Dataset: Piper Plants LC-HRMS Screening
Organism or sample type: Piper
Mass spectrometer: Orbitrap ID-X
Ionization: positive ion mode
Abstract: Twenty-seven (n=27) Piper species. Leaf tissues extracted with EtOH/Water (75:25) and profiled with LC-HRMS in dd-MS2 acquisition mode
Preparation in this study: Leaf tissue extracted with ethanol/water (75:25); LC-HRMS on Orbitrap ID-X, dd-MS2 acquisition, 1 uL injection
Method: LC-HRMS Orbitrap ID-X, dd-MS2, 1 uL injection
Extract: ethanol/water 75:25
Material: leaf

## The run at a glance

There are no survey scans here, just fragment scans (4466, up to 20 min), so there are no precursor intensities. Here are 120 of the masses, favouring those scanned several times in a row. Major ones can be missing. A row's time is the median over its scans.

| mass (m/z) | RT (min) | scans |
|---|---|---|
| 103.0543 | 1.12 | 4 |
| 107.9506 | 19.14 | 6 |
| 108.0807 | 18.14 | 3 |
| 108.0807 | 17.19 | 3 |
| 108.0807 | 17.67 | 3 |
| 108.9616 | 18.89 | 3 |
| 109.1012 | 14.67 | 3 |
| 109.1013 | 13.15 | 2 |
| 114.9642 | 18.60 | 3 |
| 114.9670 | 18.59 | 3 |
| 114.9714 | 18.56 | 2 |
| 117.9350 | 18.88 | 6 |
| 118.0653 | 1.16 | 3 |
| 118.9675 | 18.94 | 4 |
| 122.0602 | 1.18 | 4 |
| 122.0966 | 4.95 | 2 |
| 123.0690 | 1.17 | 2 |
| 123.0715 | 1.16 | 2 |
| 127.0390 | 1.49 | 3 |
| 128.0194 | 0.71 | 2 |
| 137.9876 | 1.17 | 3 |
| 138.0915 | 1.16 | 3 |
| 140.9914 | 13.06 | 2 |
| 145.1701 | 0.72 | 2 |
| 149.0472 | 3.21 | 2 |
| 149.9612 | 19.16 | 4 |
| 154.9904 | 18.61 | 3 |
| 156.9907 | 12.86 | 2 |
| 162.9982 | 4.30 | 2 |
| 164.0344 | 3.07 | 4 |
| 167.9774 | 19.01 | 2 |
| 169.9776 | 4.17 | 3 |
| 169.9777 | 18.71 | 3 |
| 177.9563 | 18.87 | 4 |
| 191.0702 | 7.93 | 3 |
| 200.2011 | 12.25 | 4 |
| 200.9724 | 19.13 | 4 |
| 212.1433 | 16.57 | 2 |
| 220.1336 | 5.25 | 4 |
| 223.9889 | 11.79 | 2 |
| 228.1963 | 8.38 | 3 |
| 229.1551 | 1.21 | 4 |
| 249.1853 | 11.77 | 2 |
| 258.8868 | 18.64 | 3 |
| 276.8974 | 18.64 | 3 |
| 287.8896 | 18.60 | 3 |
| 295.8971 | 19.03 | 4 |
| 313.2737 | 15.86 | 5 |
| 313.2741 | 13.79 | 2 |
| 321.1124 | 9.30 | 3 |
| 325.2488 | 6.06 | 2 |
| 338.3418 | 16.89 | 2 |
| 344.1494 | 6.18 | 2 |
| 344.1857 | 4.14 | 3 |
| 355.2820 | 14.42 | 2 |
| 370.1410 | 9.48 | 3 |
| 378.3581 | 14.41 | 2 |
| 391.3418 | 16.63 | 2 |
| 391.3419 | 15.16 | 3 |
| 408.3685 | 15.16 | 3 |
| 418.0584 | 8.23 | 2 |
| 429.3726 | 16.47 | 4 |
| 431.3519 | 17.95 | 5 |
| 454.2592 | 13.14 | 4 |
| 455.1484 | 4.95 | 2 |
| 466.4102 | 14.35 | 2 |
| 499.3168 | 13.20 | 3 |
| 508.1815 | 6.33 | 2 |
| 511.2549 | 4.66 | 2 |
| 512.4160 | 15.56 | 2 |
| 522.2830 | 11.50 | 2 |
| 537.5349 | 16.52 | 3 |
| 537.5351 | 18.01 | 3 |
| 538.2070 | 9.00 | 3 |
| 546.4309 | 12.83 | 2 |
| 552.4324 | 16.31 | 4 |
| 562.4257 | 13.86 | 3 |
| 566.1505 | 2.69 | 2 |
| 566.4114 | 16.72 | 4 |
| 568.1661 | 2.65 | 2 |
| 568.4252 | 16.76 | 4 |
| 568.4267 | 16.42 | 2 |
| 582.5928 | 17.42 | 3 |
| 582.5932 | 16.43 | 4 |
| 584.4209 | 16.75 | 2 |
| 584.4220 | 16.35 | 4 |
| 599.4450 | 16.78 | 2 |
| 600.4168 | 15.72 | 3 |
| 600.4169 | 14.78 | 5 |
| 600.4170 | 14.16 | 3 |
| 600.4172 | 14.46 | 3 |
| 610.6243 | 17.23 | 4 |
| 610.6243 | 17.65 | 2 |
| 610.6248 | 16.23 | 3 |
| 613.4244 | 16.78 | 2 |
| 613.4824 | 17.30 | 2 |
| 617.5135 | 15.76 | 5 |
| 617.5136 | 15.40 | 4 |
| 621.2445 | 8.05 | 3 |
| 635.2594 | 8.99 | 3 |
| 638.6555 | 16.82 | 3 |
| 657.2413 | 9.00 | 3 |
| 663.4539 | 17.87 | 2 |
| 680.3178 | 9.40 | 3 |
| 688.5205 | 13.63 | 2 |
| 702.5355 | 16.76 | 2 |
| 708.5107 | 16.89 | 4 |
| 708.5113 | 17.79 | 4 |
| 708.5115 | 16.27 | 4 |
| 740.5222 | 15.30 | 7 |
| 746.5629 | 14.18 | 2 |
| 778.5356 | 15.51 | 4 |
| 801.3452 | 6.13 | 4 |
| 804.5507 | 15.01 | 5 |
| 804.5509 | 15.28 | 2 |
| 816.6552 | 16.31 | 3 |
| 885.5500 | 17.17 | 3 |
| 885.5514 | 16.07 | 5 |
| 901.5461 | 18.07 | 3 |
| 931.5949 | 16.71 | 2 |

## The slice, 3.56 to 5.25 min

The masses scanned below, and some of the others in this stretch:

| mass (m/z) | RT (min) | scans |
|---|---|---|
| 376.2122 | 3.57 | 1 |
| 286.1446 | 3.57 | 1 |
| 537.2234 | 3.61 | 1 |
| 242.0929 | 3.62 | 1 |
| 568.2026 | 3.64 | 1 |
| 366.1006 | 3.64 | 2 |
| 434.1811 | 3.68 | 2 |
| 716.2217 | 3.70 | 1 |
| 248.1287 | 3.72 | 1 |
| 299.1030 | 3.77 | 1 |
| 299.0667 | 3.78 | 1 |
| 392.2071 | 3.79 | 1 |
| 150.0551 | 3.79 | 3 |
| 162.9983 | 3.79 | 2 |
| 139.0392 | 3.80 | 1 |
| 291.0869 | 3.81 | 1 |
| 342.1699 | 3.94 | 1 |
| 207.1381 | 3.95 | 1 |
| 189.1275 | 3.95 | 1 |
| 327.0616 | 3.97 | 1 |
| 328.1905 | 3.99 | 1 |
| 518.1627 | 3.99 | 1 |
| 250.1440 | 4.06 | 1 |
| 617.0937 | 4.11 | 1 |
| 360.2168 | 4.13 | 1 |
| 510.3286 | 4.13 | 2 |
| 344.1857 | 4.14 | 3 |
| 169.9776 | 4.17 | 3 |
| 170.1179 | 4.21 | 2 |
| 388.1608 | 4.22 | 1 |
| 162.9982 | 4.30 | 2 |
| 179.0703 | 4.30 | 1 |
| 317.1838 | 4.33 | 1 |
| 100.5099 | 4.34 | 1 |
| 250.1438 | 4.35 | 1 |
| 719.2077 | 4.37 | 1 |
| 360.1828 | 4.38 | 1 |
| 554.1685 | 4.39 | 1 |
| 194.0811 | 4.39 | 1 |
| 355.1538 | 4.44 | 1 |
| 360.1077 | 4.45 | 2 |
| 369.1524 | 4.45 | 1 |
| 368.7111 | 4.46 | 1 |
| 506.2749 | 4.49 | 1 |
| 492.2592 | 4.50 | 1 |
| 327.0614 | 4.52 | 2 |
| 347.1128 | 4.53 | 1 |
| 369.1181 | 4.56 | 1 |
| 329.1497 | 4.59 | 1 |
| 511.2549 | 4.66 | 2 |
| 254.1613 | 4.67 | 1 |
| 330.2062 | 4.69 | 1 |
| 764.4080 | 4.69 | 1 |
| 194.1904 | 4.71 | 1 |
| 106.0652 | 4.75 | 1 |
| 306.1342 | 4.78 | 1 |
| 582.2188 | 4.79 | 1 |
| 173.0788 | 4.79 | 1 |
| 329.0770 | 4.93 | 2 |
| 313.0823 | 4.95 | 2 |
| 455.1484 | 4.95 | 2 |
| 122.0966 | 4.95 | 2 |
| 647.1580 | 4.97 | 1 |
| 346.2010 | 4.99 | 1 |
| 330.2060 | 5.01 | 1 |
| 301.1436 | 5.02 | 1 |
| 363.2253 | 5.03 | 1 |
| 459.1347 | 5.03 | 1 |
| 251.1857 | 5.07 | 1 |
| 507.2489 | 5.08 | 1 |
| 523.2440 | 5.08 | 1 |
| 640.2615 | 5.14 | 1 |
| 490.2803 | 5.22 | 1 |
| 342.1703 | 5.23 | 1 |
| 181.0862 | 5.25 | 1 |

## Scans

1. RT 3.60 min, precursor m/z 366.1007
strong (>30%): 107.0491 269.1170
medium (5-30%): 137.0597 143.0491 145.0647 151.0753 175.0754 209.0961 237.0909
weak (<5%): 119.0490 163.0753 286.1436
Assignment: Composition C17H20NO6S+; not identified further. Estimated probability 0.98. Class: Isoquinolines and derivatives.
Fragment ions: 107.0491 = C7H7O+ | 137.0597 = C8H9O2+ | 143.0491 = C10H7O+ | 145.0647 = C10H9O+ | 151.0753 = C9H11O2+ | 163.0753 = C10H11O2+ | 175.0754 = C11H11O2+ | 209.0961 = C15H13O+ | 237.0909 = C16H13O2+ | 269.1170 = C17H17O3+ loss of H3NO3S | 286.1436 = C17H20NO3+ loss of SO3

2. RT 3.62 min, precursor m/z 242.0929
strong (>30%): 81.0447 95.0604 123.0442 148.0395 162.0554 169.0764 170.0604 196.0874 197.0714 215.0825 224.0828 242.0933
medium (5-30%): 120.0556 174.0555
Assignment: Ion C13H12N3O2+, likely [M+H]+ of C13H11N3O2; structure open. Estimated probability 0.95.
Fragment ions: 81.0447 = C4H5N2+ | 95.0604 = C5H7N2+ | 120.0556 = C6H6N3+ | 123.0442 = C7H7O2+ | 148.0395 = C8H6NO2+ loss of C5H6N2 | 162.0554 = C9H8NO2+ loss of C4H4N2 | 169.0764 = C11H9N2+ loss of C2H3NO2 | 170.0604 = C11H8NO+ loss of C2H4N2O | 174.0555 = C10H8NO2+ loss of C3H4N2 | 196.0874 = C12H10N3+ loss of CH2O2 | 197.0714 = C12H9N2O+ loss of CH3NO | 242.0933 = C13H12N3O2+ precursor
Ranked candidates for C13H11N3O2 [M+H]+: Oc1cc2[nH]cc(C=Cc3cnc[nH]3)c2cc1O (in silico), p=14% | 1-pyrazin-2-yl-3,4-dihydroisoquinoline-6,7-diol, Oc1cc2c(cc1O)C(c1cnccn1)=NCC2, p=7% | Oc1cc2c(cc1O)C(C=Cc1cnc[nH]1)=NC2 (in silico), p=3% | Oc1cc2[nH]c3c(c2cc1O)CCc1cn[nH]c1-3 (in silico), p=3% | none of these, p=73%

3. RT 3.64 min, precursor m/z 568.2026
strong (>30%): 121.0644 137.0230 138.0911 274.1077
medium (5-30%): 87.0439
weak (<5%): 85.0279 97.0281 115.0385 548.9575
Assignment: Ion formula probably C26H34NO13+. Estimated probability 0.74.
Fragment ions: 87.0439 = C4H7O2+ | 97.0281 = C5H5O2+ | 121.0644 = C8H9O+ | 137.0230 = C7H5O3+ | 274.1077 = C15H16NO4+

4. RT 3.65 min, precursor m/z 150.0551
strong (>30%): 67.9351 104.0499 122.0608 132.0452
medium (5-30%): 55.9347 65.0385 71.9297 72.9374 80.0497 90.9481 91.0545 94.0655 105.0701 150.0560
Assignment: Composition C8H8NO2+; not identified further. This scan alone may not settle the call. Estimated probability 0.98.
Fragment ions: 65.0385 = C5H5+ loss of C3H3NO2 | 80.0497 = C5H6N+ loss of C3H2O2 | 91.0545 = C7H7+ loss of CHNO2 | 94.0655 = C6H8N+ loss of C2O2 | 104.0499 = C7H6N+ loss of CH2O2 | 122.0608 = C7H8NO+ loss of CO | 150.0560 = C8H8NO2+ precursor

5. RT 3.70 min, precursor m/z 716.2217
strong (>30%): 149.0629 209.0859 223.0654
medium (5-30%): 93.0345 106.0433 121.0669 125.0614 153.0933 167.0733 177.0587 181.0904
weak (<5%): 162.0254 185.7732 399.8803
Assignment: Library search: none. No formula scored well.

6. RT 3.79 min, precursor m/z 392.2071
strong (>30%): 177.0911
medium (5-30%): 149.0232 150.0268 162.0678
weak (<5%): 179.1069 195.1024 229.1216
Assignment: Tentatively Hexahydrocurcumin, COc1cc(CCC(=O)CC(O)CCc2ccc(O)c(OC)c2)ccc1O (C21H26O6, [M+NH4]+). Estimated probability 0.66.
Fragment ions: 149.0232 = C8H5O3+ | 177.0911 = C11H13O2+
Ranked candidates for C21H26O6 [M+NH4]+: Hexahydrocurcumin, COc1cc(CCC(=O)CC(O)CCc2ccc(O)c(OC)c2)ccc1O, p=66% | CC=C(C)C(=O)OCC(=CC)C(=O)OCC=Cc1ccc(OC)c(OC)c1, p=8% | CC=C(C)C(=O)OCC=C(C)C(=O)OCC=Cc1ccc(OC)c(OC)c1, p=6% | none of these, p=20%

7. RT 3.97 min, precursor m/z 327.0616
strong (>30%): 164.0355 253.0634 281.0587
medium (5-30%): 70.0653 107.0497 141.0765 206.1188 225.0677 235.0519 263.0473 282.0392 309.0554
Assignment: Possibly a dimer of the ion at 164.0355. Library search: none. No formula scored well. Small ions: 141.0765 C5H9N4O+, 70.0653 C4H8N+.

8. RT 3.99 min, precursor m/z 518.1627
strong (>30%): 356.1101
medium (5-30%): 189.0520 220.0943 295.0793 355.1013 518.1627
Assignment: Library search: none. Ranked ion formulas (unconfirmed): C23H29NNaO11+ 0.38. Neutral losses: C6H10O5 to 356.1101.

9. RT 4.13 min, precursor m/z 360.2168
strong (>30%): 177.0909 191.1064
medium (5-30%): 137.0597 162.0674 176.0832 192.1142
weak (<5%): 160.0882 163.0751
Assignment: Ion formula probably C21H30NO4+. Estimated probability 0.89.
Fragment ions: 137.0597 = C8H9O2+ | 163.0751 = C10H11O2+ | 176.0832 = C11H12O2+• | 177.0909 = C11H13O2+ | 191.1064 = C12H15O2+ | 192.1142 = C12H16O2+•

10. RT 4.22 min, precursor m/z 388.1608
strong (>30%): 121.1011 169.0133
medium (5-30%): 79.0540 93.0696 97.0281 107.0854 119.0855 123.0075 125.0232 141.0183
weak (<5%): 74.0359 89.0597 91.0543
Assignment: Reads as metal adduct ion. Estimated probability 0.56.

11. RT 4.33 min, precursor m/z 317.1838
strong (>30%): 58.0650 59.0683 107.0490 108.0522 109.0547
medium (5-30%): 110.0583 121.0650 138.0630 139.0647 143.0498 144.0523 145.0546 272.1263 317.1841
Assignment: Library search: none. No formula scored well. Neutral losses: C2H7N to 272.1263. Small ions: 121.0650 C8H9O+, 107.0490 C7H7O+, 58.0650 C3H8N+.

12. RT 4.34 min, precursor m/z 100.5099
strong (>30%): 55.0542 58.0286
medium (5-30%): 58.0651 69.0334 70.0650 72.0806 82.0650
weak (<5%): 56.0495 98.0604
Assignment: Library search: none. No formula scored well.

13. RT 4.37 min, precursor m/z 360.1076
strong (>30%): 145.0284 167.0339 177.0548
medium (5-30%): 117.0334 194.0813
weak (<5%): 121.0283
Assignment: Ion formula probably C18H18NO7+. Estimated probability 0.79.
Fragment ions: 117.0334 = C8H5O+ | 121.0283 = C7H5O2+ | 145.0284 = C9H5O2+ | 167.0339 = C8H7O4+ | 177.0548 = C10H9O3+ | 194.0813 = C10H12NO3+

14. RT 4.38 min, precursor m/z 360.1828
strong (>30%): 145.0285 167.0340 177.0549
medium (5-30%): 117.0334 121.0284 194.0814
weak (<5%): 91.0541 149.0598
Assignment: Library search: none. Ranked ion formulas (unconfirmed): C17H30NO5S+ 0.34.

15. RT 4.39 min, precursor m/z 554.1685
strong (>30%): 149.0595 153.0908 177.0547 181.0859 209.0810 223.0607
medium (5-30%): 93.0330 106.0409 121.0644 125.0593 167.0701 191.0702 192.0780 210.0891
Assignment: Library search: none. No formula scored well. Small ions: 125.0593 C7H9O2+, 121.0644 C8H9O+.

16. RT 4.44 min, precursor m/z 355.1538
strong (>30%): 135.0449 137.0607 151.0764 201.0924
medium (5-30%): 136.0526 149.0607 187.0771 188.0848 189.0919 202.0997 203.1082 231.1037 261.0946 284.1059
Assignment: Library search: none. No formula scored well.

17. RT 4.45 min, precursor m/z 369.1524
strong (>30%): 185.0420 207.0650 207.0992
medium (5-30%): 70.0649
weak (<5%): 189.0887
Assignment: Ion C16H26NaO8+, likely [M+Na]+ of C16H26O8; structure open. Estimated probability 0.71.
Fragment ions: 185.0420 = C6H10NaO5+ | 207.0992 = C10H16NaO3+
Ranked candidates for C16H26O8 [M+Na]+: CC(=CCO)CCC=C(C)C(=O)OC1OC(CO)C(O)C(O)C1O, p=7% | CC1=C(C(=O)OC2OC(CO)C(O)C(O)C2O)C(C)(C)CC(O)C1, p=6% | CC(=CC=CCC(C)C(=O)OC1OC(CO)C(O)C(O)C1O)CO, p=4% | CC1=C(C(=O)OC2OC(CO)C(O)C(O)C2O)C(C)(C)CCC1O, p=3% | none of these, p=80%

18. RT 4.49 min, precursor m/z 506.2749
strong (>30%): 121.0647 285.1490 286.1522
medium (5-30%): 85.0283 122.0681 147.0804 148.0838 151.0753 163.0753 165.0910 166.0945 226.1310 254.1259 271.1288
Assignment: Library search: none. No formula scored well. Small ions: 165.0910 C10H13O2+, 121.0647 C8H9O+, 85.0283 C4H5O2+.

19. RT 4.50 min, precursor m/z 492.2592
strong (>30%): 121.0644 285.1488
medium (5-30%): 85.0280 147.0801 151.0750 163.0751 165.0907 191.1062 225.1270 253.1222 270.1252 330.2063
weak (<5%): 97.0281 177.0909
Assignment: Ion formula probably C26H38NO8+. Estimated probability 0.90.
Fragment ions: 85.0280 = C4H5O2+ | 97.0281 = C5H5O2+ | 121.0644 = C8H9O+ | 147.0801 = C10H11O+ | 151.0750 = C9H11O2+ | 163.0751 = C10H11O2+ | 165.0907 = C10H13O2+ | 177.0909 = C11H13O2+ | 191.1062 = C12H15O2+ | 225.1270 = C16H17O+ | 253.1222 = C17H17O2+ | 270.1252 = C17H18O3+• | 285.1488 = C18H21O3+ | 330.2063 = C20H28NO3+

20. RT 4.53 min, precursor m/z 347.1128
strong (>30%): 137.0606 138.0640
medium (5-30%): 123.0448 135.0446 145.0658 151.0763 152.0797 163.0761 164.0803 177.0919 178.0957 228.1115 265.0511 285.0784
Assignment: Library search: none. No formula scored well.

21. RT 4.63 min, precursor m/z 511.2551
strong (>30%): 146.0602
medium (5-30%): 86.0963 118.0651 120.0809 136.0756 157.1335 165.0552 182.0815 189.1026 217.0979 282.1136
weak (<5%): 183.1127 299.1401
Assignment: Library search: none. No formula scored well. Small ions: 157.1335 C8H17N2O+, 136.0756 C8H10NO+, 120.0809 C8H10N+, 118.0651 C8H8N+, 86.0963 C5H12N+. Often a marker: 86.0963 (leucine or isoleucine immonium); isomers are possible.

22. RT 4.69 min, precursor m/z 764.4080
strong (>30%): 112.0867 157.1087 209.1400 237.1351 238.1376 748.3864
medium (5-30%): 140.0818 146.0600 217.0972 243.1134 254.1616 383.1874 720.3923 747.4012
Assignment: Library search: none. No formula scored well. Small ions: 140.0818 C6H10N3O+, 112.0867 C5H10N3+.

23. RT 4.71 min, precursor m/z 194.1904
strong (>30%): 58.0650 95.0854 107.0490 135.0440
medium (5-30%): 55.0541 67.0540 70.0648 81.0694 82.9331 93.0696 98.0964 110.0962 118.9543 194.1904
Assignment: Ion C13H24N+, likely [M+H]+ of C13H23N; structure open. Estimated probability 0.72.
Fragment ions: 55.0541 = C4H7+ | 58.0650 = C3H8N+ | 67.0540 = C5H7+ | 70.0648 = C4H8N+ | 81.0694 = C6H9+ | 93.0696 = C7H9+ | 95.0854 = C7H11+ loss of C6H13N | 98.0964 = C6H12N+ loss of C7H12 | 110.0962 = C7H12N+ loss of C6H12 | 194.1904 = C13H24N+ precursor

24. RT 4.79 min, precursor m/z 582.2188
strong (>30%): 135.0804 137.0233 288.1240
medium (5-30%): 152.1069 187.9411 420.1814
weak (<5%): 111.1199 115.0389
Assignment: Ion formula probably C27H36NO13+. Estimated probability 0.56.
Fragment ions: 115.0389 = C5H7O3+ | 135.0804 = C9H11O+ | 137.0233 = C7H5O3+ | 152.1069 = C9H14NO+ | 420.1814 = C25H26NO5+

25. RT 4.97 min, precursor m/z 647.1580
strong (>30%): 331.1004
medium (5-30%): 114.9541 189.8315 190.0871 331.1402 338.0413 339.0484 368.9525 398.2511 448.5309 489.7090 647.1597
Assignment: [M+Na]+ of C28H32O16; probably isorhamnetin-3-O-rutinoside, COc1cc(-c2oc3cc(O)cc(O)c3c(=O)c2OC2OC(COC3OC(C)C(O)C(O)C3O)C(O)C(O)C2O)ccc1O or a near isomer. Estimated probability 0.85. Class: Flavonoids.
Fragment ions: 331.1004 = C12H20NaO9+ | 338.0413 = C18H10O7+• | 647.1597 = C28H32NaO16+ precursor

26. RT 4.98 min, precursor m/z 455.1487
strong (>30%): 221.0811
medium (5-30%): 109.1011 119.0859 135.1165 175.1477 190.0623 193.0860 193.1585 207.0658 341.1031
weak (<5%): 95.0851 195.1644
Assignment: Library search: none. No formula scored well. Small ions: 135.1165 C10H15+, 119.0859 C9H11+, 109.1011 C8H13+.

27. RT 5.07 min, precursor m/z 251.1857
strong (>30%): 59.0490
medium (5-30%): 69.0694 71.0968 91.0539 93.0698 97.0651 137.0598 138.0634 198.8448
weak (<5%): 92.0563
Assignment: Ion formula probably C12H27O5+. Estimated probability 0.71.
Fragment ions: 59.0490 = C3H7O+ | 69.0694 = C5H9+ | 91.0539 = C7H7+ | 93.0698 = C7H9+ | 97.0651 = C6H9O+
Ranked candidates for C12H26O5 [M+H]+: Tetrapropylene glycol, CC(O)COC(C)COC(C)COC(C)CO, p=22% | CC(O)COC(C)COCC(C)OCC(C)O, p=5% | none of these, p=73%

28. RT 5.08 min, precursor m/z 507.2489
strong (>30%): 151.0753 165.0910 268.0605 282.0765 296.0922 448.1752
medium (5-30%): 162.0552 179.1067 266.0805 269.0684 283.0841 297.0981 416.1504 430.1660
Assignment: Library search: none. Ranked ion formulas (unconfirmed): C29H35N2O6+ 0.61. Assuming C29H35N2O6+: peaks explained: 448.1752 C26H26NO6+, 430.1660 C26H24NO5+, 296.0922 C17H14NO4+, 282.0765 C16H12NO4+, 268.0605 C15H10NO4+, 266.0805 C16H12NO3+, 179.1067 C11H15O2+, 165.0910 C10H13O2+, 162.0552 C9H8NO2+, 151.0753 C9H11O2+. Neutral losses: C3H9N to 448.1752.

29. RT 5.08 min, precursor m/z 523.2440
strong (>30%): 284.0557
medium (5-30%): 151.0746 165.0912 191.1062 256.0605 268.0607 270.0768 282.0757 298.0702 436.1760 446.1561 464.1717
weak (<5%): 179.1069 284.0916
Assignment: Ion formula probably C29H35N2O7+. Estimated probability 0.54.
Fragment ions: 151.0746 = C9H11O2+ | 165.0912 = C10H13O2+ | 179.1069 = C11H15O2+ | 191.1062 = C12H15O2+ | 256.0605 = C14H10NO4+ | 268.0607 = C15H10NO4+ | 270.0768 = C15H12NO4+ | 282.0757 = C16H12NO4+ | 284.0557 = C15H10NO5+ | 284.0916 = C16H14NO4+ | 298.0702 = C16H12NO5+ | 436.1760 = C25H26NO6+ loss of C4H9NO | 464.1717 = C26H26NO7+ loss of C3H9N

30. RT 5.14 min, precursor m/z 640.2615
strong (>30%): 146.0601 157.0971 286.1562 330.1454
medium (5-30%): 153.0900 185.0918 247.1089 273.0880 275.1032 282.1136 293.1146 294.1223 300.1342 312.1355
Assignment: Composition C30H42NO14+; not identified further. This scan alone may not settle the call. Estimated probability 0.95.
Fragment ions: 153.0900 = C9H13O2+ | 286.1562 = C18H22O3+• | 300.1342 = C18H20O4+• | 312.1355 = C19H20O4+• | 330.1454 = C19H22O5+•

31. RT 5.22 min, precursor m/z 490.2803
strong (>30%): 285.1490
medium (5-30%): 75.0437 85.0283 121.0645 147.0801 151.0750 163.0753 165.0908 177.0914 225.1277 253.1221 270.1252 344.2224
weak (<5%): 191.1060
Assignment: Ion formula probably C27H40NO7+. Estimated probability 0.51.
Fragment ions: 75.0437 = C3H7O2+ | 85.0283 = C4H5O2+ | 121.0645 = C8H9O+ | 147.0801 = C10H11O+ | 151.0750 = C9H11O2+ | 163.0753 = C10H11O2+ | 165.0908 = C10H13O2+ | 177.0914 = C11H13O2+ | 191.1060 = C12H15O2+ | 225.1277 = C16H17O+ | 253.1221 = C17H17O2+ | 285.1490 = C18H21O3+ | 344.2224 = C21H30NO3+

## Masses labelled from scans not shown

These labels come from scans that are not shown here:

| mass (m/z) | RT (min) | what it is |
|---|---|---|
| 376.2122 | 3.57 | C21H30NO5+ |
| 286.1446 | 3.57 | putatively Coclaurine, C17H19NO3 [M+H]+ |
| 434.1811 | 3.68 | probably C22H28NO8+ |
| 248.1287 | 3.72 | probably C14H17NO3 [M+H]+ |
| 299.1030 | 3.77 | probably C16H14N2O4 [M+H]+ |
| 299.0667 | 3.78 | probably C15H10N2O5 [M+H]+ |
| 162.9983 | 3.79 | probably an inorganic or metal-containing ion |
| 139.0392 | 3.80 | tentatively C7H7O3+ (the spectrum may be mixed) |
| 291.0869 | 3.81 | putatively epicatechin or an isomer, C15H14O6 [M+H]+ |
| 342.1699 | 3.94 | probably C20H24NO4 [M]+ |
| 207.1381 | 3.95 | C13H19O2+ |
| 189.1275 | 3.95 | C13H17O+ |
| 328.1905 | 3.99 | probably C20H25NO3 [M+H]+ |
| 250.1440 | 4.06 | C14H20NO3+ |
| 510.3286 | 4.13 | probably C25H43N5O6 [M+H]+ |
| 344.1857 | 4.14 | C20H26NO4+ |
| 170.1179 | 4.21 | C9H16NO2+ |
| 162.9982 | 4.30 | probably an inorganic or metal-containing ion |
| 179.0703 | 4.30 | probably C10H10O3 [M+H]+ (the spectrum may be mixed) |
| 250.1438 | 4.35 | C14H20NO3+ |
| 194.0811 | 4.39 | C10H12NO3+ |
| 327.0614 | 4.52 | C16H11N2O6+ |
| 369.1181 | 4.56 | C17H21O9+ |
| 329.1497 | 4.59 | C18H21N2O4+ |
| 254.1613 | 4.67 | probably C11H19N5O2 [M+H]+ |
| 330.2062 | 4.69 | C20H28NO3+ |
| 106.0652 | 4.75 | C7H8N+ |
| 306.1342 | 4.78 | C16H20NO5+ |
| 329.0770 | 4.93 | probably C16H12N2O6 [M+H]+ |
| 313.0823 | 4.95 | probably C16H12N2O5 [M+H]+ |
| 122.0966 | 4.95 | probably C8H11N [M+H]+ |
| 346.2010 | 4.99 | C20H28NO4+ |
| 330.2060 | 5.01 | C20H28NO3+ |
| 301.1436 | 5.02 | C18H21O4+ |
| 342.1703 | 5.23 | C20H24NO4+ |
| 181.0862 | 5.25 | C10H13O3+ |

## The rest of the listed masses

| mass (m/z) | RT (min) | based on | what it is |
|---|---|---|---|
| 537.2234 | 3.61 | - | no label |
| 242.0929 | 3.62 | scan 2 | probably C13H11N3O2 [M+H]+ |
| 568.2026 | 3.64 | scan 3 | tentatively C26H34NO13+ |
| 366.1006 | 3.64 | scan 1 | C17H20NO6S+ |
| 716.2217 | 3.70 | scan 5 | no label |
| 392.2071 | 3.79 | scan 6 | tentatively Hexahydrocurcumin, C21H26O6 [M+NH4]+ |
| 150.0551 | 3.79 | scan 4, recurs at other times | probably C8H8NO2+ (perhaps background, or a peak's tail) |
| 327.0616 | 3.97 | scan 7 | no label |
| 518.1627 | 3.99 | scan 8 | no label |
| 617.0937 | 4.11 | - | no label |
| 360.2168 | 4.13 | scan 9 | tentatively C21H30NO4+ |
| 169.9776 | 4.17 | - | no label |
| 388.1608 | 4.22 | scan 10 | probably a metal adduct ion |
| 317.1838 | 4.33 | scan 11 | no label |
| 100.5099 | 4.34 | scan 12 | no label |
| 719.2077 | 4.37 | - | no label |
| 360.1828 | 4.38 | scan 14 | no label |
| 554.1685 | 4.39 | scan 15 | no label |
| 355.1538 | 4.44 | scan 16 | no label |
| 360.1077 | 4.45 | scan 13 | tentatively C18H18NO7+ |
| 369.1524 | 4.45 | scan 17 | probably C16H26O8 [M+Na]+ |
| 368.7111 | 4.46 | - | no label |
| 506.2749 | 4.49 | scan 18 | no label |
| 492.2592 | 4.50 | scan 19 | tentatively C26H38NO8+ |
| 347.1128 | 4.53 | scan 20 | no label |
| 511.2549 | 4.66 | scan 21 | no label |
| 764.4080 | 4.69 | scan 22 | no label |
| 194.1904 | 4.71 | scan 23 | probably C13H23N [M+H]+ |
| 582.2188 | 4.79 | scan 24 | tentatively C27H36NO13+ |
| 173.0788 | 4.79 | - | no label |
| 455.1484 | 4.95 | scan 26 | no label |
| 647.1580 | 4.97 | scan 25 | likely isorhamnetin-3-O-rutinoside or an isomer, C28H32O16 [M+Na]+ |
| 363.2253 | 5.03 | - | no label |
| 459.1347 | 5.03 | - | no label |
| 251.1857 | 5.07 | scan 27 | tentatively C12H27O5+ |
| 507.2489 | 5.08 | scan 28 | no label |
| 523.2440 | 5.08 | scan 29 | tentatively C29H35N2O7+ |
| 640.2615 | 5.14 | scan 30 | probably C30H42NO14+ |
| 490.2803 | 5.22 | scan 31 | tentatively C27H40NO7+ |